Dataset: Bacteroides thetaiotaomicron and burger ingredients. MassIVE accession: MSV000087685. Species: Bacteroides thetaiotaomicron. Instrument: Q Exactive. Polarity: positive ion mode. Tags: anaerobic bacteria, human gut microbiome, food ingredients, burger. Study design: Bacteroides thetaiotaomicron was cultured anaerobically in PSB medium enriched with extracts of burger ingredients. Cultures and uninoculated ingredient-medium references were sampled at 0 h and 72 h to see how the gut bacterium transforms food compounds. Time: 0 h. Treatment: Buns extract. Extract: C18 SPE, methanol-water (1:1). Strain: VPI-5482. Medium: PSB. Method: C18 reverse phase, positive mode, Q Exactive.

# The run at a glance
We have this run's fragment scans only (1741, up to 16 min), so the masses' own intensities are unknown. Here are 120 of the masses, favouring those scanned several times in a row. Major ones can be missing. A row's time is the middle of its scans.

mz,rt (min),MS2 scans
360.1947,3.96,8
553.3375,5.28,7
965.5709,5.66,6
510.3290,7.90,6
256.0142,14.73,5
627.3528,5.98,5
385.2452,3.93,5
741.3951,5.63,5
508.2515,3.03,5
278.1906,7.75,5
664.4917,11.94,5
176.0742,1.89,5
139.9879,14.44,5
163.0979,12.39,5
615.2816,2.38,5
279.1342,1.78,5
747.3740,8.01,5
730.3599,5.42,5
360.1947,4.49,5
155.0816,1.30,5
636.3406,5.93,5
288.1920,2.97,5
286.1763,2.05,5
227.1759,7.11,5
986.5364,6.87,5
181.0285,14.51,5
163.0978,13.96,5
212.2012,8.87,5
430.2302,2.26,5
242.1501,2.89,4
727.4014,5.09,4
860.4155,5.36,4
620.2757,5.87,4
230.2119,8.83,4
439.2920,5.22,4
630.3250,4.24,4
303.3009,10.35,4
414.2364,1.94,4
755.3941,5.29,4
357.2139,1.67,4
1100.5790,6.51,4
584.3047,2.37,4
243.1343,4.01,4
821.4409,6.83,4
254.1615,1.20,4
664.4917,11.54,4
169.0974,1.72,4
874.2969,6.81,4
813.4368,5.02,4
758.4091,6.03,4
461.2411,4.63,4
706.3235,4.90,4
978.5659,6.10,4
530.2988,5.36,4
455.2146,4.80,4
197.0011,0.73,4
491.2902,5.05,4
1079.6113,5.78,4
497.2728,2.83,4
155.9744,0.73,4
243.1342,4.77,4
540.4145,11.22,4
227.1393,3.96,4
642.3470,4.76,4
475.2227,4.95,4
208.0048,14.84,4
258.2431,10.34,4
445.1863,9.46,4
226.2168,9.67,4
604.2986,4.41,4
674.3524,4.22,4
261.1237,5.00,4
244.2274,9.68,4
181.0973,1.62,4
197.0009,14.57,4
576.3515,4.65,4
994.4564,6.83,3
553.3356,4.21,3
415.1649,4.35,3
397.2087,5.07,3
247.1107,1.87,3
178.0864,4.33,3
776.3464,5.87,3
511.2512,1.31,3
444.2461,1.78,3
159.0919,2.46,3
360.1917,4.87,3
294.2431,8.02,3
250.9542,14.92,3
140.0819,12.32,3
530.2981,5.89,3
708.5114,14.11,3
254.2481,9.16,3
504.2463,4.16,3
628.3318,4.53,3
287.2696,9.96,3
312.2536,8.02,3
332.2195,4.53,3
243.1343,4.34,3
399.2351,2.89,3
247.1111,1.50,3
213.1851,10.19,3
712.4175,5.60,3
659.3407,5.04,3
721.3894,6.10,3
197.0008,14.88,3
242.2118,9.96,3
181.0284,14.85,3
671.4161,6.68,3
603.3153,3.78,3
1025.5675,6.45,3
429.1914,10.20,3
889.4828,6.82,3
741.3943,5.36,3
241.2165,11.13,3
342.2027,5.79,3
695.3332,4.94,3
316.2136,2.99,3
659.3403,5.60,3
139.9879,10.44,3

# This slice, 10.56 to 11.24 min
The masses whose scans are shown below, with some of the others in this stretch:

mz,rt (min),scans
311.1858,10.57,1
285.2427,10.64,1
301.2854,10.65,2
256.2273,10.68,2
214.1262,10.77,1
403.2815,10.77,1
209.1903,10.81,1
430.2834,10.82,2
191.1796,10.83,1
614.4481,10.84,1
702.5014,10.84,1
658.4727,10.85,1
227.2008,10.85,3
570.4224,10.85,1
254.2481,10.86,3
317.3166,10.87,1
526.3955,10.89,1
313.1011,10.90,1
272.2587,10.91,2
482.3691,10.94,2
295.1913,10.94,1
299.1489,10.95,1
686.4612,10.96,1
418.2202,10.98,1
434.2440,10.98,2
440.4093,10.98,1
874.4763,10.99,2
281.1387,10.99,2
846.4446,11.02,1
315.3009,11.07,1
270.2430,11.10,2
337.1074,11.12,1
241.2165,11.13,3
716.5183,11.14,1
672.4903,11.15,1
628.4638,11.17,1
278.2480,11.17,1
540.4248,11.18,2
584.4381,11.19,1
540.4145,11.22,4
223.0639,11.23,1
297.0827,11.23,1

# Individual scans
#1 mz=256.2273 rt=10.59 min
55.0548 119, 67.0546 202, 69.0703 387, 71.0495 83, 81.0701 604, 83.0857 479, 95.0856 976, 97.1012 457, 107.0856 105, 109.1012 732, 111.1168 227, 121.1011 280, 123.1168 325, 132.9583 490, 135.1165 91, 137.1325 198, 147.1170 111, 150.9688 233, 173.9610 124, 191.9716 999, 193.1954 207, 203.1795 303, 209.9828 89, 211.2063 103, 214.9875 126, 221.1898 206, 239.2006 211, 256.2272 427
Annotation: Mass differences fit NH3 to 239.2006, H2O + NH3 to 221.1898, CH3NO to 211.2063. Peaks explained: 109.1012 C8H13+, 95.0856 C7H11+. Ion formula C15H30NO2+; adduct and structure open.

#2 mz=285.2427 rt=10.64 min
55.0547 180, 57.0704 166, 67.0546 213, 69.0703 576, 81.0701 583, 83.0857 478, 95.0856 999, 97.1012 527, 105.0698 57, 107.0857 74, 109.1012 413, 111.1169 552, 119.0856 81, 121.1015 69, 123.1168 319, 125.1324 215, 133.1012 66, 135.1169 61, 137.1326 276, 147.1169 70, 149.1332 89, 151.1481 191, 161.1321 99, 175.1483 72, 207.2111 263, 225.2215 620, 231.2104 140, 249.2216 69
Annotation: Assigned ions: 111.1169 C8H15+, 97.1012 C7H13+, 95.0856 C7H11+, 83.0857 C6H11+, 81.0701 C6H9+, 69.0703 C5H9+. Level 3: related to the [M+H-H2O]+ ion of 8-hydroxy-8-(3-octyloxiran-2-yl)octanoic acid, CCCCCCCCC1OC1C(O)CCCCCCC(=O)O, with -C (-12.0000 Da). (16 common, 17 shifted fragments) That gives C17H33O3+. The scaffold is a hypothesis.

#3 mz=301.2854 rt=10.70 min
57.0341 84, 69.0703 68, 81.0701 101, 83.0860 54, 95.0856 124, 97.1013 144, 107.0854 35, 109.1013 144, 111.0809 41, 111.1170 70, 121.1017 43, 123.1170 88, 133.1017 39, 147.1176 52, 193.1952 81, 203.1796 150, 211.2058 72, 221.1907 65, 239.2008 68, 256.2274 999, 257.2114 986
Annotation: Mass differences fit C2H7N to 256.2274. Fragments with one fitting formula: 123.1170 C9H15+, 109.1013 C8H13+, 97.1013 C7H13+, 95.0856 C7H11+, 81.0701 C6H9+.

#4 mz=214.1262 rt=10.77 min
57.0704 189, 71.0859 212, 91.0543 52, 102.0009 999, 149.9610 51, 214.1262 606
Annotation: Assigned ions: 102.0009 C3H4NOS+, 91.0543 C7H7+, 71.0859 C5H11+, 57.0704 C4H9+. Ion formula C11H20NOS+; adduct and structure open.

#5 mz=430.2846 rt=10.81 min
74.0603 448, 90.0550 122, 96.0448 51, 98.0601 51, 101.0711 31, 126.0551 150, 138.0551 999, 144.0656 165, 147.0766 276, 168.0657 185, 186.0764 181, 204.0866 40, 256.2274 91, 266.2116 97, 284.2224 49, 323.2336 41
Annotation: Fragments with one fitting formula: 168.0657 C8H10NO3+, 147.0766 C5H11N2O3+, 144.0656 C6H10NO3+, 138.0551 C7H8NO2+, 74.0603 C3H8NO+.

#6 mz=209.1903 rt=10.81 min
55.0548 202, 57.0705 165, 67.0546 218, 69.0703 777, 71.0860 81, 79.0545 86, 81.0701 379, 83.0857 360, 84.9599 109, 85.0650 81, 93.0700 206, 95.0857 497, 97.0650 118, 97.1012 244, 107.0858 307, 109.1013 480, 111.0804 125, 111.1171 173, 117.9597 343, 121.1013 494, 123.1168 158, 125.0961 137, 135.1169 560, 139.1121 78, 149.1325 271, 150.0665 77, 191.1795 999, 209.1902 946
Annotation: Assigned product ions: 191.1795 C14H23+, 69.0703 C5H9+. Ion formula C14H25O+; adduct and structure open. Likely class: Fatty Acyls.

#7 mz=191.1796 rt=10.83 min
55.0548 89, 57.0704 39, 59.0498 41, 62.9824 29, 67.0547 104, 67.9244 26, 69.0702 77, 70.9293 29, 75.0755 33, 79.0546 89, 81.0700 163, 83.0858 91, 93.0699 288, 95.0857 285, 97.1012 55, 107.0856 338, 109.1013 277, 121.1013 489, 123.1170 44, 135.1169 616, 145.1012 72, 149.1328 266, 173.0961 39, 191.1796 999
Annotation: Peaks explained: 135.1169 C10H15+, 121.1013 C9H13+, 109.1013 C8H13+, 107.0856 C8H11+, 95.0857 C7H11+, 93.0699 C7H9+. Ion formula C14H23+; adduct and structure open.

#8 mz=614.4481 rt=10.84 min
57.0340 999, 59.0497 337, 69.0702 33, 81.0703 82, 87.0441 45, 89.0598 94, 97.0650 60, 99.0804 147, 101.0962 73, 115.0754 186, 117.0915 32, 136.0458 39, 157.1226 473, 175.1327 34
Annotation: Fragment formulas: 157.1226 C9H17O2+, 115.0754 C6H11O2+, 99.0804 C6H11O+, 89.0598 C4H9O2+, 59.0497 C3H7O+, 57.0340 C3H5O+. Ion C30H64NO11+, likely [M+NH4]+ of C30H60O11; structure open.
Possible structures for C30H60O11 [M+NH4]+ (probability):
- 0.07 C=CCOCC(C)OCC(C)OCC(C)OCC(C)OCC(C)OCC(C)OCC(C)OCCOCCOCCO (in silico)
- 0.03 CC(O)COC(C)COC(C)COC(C)COC(C)COC(C)COC(C)COC(C)COC(C)COCC1CO1 (in silico)
- 0.90 none of these

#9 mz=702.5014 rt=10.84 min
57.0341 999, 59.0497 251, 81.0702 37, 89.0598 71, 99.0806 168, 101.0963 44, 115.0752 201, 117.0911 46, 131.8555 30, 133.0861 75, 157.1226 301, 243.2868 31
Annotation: Peaks explained: 157.1226 C9H17O2+, 59.0497 C3H7O+, 57.0341 C3H5O+. Ion C34H72NO13+, likely [M+NH4]+ of C34H68O13; structure open.

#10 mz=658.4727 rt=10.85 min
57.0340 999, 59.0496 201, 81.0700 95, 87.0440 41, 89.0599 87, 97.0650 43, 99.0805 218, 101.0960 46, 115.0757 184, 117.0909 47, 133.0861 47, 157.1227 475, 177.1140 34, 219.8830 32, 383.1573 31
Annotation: Assigned product ions: 157.1227 C9H17O2+, 115.0757 C6H11O2+, 99.0805 C6H11O+, 81.0700 C6H9+, 59.0496 C3H7O+, 57.0340 C3H5O+. Ion C32H68NO12+, likely [M+NH4]+ of C32H64O12; structure open. Likely class: Organooxygen compounds.

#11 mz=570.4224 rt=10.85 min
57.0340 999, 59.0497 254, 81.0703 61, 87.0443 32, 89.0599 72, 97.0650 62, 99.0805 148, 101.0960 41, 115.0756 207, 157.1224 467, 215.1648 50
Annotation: Fragment formulas: 157.1224 C9H17O2+, 59.0497 C3H7O+, 57.0340 C3H5O+. Ion C28H60NO10+, likely [M+NH4]+ of C28H56O10; structure open.

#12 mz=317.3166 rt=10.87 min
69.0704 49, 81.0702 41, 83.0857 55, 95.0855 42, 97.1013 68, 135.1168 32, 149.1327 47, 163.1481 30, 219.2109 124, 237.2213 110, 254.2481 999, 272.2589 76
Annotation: Fragments with one fitting formula: 97.1013 C7H13+, 83.0857 C6H11+. Ranked ion formulas (unconfirmed): C18H41N2O2+, score 0.40.

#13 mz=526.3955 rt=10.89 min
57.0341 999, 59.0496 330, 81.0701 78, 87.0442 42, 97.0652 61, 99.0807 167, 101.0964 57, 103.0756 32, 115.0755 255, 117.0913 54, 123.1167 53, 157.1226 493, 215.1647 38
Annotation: Fragment formulas: 157.1226 C9H17O2+, 115.0755 C6H11O2+, 59.0496 C3H7O+, 57.0341 C3H5O+. Ion C26H56NO9+, likely [M+NH4]+ of C26H52O9; structure open. Likely class: Organooxygen compounds.

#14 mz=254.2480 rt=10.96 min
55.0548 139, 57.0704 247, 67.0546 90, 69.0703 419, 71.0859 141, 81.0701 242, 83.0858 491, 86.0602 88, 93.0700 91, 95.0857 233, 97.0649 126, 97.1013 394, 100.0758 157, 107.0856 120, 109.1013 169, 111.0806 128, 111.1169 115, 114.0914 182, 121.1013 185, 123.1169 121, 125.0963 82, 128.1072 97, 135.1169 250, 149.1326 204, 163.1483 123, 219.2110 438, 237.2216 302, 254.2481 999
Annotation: Assigned ions: 219.2110 C16H27+, 83.0858 C6H11+. Ion formula C16H32NO+; adduct and structure open. Likely class: Fatty Acyls.

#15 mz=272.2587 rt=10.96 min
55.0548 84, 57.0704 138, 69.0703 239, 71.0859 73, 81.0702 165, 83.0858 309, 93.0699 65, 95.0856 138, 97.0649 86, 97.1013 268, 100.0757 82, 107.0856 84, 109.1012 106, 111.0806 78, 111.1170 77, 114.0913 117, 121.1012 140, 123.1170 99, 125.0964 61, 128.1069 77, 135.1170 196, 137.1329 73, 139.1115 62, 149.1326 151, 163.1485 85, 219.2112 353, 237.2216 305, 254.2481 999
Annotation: Peaks explained: 254.2481 C16H32NO+, 219.2112 C16H27+. Ion C16H34NO2+, likely [M+H]+ of C16H33NO2; structure open.
Possible structures for C16H33NO2 [M+H]+ (probability):
- 0.11 16-hydroxyhexadecanamide, NC(=O)CCCCCCCCCCCCCCCO
- 0.11 9-hydroxyhexadecanamide, CCCCCCCC(O)CCCCCCCC(N)=O
- 0.06 CCCCCCC(O)CCCCCCCCC(N)=O (in silico)
- 0.72 none of these

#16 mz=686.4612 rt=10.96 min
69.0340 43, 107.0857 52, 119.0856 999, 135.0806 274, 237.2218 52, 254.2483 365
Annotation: Fragments with one fitting formula: 135.0806 C9H11O+, 119.0856 C9H11+, 107.0857 C8H11+. Ranked ion formulas (unconfirmed): C40H64NO8+, score 0.15.

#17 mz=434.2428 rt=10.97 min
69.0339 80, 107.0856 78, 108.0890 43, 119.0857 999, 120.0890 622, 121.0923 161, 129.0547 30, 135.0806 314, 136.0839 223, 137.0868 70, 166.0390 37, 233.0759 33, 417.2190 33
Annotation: Fragments with one fitting formula: 135.0806 C9H11O+, 119.0857 C9H11+, 107.0856 C8H11+, 69.0339 C4H5O+. Ranked ion formulas (unconfirmed): C19H37N3O6P+, score 0.10.

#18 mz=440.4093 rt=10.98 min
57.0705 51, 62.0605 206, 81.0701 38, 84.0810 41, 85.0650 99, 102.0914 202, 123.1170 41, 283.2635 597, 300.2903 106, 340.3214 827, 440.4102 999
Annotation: Assigned ions: 340.3214 C21H42NO2+, 283.2635 C18H35O2+. Ion C27H54NO3+, likely [M+H]+ of C27H53NO3; structure open. Likely class: Fatty Acyls.
Possible structures for C27H53NO3 [M+H]+ (probability):
- 0.20 CCCCCCCCCCCCCCCC(=O)OCCN1C(C)(C)CC(O)CC1(C)C (in silico)
- 0.80 none of these

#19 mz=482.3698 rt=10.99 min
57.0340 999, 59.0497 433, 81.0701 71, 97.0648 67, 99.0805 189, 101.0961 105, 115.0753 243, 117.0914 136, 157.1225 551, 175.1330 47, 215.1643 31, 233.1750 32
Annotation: Assigned product ions: 157.1225 C9H17O2+, 57.0340 C3H5O+. Ion C24H52NO8+, likely [M+NH4]+ of C24H48O8; structure open. Likely class: Organooxygen compounds.
Possible structures for C24H48O8 [M+NH4]+ (probability):
- 0.22 C=CCOCC(C)OCC(C)OCC(C)OCC(C)OCC(C)OCC(C)OCC(C)O (in silico)
- 0.78 none of these

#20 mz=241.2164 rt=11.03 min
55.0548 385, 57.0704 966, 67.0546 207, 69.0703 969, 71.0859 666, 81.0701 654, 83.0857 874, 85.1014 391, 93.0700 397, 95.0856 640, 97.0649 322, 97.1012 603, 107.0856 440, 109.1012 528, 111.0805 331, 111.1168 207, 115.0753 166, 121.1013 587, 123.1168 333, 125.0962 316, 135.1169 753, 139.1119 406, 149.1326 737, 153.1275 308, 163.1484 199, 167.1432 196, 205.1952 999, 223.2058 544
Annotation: Assigned ions: 205.1952 C15H25+, 83.0857 C6H11+, 81.0701 C6H9+, 71.0859 C5H11+, 69.0703 C5H9+, 57.0704 C4H9+. Level 3: related to the [M+H-H2O]+ ion of 16-hydroxypalmitic acid, O=C(O)CCCCCCCCCCCCCCCO, with -CH2 (-14.0157 Da). (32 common, 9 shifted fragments) That gives C15H29O2+.

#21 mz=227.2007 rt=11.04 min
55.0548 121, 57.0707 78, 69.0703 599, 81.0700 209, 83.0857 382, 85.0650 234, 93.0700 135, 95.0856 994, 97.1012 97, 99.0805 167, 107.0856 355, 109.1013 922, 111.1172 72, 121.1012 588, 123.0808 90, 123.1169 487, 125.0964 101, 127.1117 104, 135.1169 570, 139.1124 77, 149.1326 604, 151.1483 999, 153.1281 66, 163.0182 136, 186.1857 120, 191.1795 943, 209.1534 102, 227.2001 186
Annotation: Fragments: 191.1795 C14H23+, 151.1483 C11H19+, 109.1013 C8H13+, 95.0856 C7H11+. Ion C14H27O2+, likely [M+H]+ of C14H26O2; structure open.

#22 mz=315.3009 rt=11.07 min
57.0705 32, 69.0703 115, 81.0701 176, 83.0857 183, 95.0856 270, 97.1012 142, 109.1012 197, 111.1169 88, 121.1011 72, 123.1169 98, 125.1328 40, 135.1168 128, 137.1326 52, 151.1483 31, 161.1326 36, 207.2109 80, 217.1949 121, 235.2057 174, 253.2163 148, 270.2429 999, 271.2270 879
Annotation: Mass differences fit C2H7N to 270.2429. Fragments with one fitting formula: 109.1012 C8H13+, 97.1012 C7H13+, 95.0856 C7H11+, 83.0857 C6H11+, 81.0701 C6H9+.

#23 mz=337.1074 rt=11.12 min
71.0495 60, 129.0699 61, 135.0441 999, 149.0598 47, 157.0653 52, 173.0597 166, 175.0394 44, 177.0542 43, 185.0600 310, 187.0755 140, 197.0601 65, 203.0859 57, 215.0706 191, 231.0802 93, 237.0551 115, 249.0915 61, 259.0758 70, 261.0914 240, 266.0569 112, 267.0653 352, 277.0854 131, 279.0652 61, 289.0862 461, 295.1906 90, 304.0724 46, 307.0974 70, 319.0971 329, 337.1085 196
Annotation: Assigned ions: 289.0862 C19H13O3+, 267.0653 C16H11O4+, 135.0441 C8H7O2+. Neutral formula C20H18O6 ([M+H-H2O]+); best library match Sesamin, SMILES c1(C2OCC3C(c4ccc5c(c4)OCO5)OCC23)ccc2c(c1)OCO2. Isomers are not excluded. Compound class: Lignans, neolignans and related compounds / Furanoid lignans.

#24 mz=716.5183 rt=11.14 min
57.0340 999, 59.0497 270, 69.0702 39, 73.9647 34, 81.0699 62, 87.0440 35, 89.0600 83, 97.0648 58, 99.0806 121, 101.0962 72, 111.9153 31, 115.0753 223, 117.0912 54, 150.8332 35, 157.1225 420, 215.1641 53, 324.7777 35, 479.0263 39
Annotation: Assigned ions: 157.1225 C9H17O2+, 59.0497 C3H7O+, 57.0340 C3H5O+. Best ion formula, uncertain: C35H74NO13+.

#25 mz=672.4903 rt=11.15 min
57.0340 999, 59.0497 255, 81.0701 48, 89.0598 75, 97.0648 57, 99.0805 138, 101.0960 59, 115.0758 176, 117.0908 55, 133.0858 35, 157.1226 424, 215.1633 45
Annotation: Assigned ions: 157.1226 C9H17O2+, 115.0758 C6H11O2+, 59.0497 C3H7O+, 57.0340 C3H5O+. Ion C33H70NO12+, likely [M+NH4]+ of C33H66O12; structure open.
Possible structures for C33H66O12 [M+NH4]+ (probability):
- 0.05 CC(O)COC(C)COC(C)COC(C)COC(C)COC(C)COC(C)COC(C)COC(C)COC(C)COCC1CO1 (in silico)
- 0.05 C=CCOCC(C)OCC(C)OCC(C)OCC(C)OCC(C)OCC(C)OCC(C)OCC(C)OCCOCCOCCO (in silico)
- 0.90 none of these

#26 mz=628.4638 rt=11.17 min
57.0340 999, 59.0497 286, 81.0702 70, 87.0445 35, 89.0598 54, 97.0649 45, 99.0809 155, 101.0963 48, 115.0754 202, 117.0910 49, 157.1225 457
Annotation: Peaks explained: 157.1225 C9H17O2+, 59.0497 C3H7O+, 57.0340 C3H5O+. Ion C31H66NO11+, likely [M+NH4]+ of C31H62O11; structure open.

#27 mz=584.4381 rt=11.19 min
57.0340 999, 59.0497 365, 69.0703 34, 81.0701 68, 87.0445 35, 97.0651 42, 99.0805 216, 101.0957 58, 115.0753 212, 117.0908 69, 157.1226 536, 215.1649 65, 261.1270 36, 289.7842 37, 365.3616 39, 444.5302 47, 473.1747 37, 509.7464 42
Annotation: Fragments: 157.1226 C9H17O2+, 99.0805 C6H11O+, 59.0497 C3H7O+, 57.0340 C3H5O+. Ion C29H62NO10+, likely [M+NH4]+ of C29H58O10; structure open. Likely class: Organooxygen compounds.
Possible structures for C29H58O10 [M+NH4]+ (probability):
- 0.14 C=COC(C)COC(C)COC(C)COC(C)COC(C)COC(C)COC(C)COC(C)COC(C)CO
- 0.03 C=COCC(C)OCC(C)OCC(C)OCC(C)OCC(C)OCC(C)OCC(C)OCC(C)OCC(C)O (in silico)
- 0.83 none of these

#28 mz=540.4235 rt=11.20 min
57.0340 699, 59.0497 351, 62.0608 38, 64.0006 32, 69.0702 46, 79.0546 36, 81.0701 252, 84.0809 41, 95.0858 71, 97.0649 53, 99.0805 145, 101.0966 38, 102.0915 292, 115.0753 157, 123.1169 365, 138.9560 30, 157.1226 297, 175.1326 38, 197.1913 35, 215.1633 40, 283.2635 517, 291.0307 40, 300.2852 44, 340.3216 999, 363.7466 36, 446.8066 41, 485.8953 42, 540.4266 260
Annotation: Fragments with one fitting formula: 157.1226 C9H17O2+, 123.1169 C9H15+, 102.0915 C5H12NO+, 59.0497 C3H7O+, 57.0340 C3H5O+.

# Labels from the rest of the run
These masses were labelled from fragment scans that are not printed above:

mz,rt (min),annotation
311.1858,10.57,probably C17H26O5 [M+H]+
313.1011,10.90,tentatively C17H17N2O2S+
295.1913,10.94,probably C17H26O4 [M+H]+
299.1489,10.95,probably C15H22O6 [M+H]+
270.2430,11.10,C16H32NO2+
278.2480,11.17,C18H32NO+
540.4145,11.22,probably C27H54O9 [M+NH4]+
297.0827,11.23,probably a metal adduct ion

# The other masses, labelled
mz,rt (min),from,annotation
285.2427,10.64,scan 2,C17H33O3+
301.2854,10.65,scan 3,no label
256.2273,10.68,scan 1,C15H30NO2+
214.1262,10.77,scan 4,C11H20NOS+
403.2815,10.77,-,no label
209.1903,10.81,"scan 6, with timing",probably [M+H-H2O]+ of the molecule that gives 227.2008 (C14H26O2)
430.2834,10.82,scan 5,no label
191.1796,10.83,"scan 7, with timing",probably [M+H-2H2O]+ of the molecule that gives 227.2008 (C14H26O2)
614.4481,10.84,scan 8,"probably C30H60O11 [M+NH4]+, in a PEG-type series, so probably a contaminant"
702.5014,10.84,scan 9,"probably C34H68O13 [M+NH4]+, in a PEG-type series, so probably a contaminant"
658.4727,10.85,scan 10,"probably C32H64O12 [M+NH4]+, in a PEG-type series, so probably a contaminant"
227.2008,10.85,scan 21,probably C14H26O2 [M+H]+
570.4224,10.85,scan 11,"probably C28H56O10 [M+NH4]+, in a PEG-type series, so probably a contaminant"
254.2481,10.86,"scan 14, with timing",probably [M+H-H2O]+ of the molecule that gives 272.2587 (C16H33NO2)
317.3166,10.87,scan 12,no label
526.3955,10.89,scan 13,"probably C26H52O9 [M+NH4]+, in a PEG-type series, so probably a contaminant"
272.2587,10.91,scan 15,probably C16H33NO2 [M+H]+
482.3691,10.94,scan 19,"probably C24H48O8 [M+NH4]+, in a PEG-type series, so probably a contaminant"
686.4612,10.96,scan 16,no label
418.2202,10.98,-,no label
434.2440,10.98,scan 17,no label
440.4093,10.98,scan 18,probably C27H53NO3 [M+H]+
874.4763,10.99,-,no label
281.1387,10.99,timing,probably [M+H-H2O]+ of the molecule that gives 299.1489 (C15H22O6)
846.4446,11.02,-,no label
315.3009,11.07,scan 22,no label
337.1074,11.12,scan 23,"putatively Sesamin, C20H18O6 [M+H-H2O]+"
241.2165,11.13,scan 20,C15H29O2+
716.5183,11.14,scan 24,tentatively C35H74NO13+
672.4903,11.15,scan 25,probably C33H66O12 [M+NH4]+
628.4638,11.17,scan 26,probably C31H62O11 [M+NH4]+
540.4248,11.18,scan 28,no label
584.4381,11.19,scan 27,probably C29H58O10 [M+NH4]+
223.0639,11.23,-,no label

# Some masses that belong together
- At 10.85 min, 3 masses probably come from one molecule, C14H26O2: 227.2008 [M+H]+, 209.1903 [M+H-H2O]+ and 191.1796 [M+H-2H2O]+.
- At 10.91 min, 2 masses probably come from one molecule, C16H33NO2: 272.2587 [M+H]+ and 254.2481 [M+H-H2O]+.
- At 10.95 min, 2 masses probably come from one molecule, C15H22O6: 299.1489 [M+H]+ and 281.1387 [M+H-H2O]+.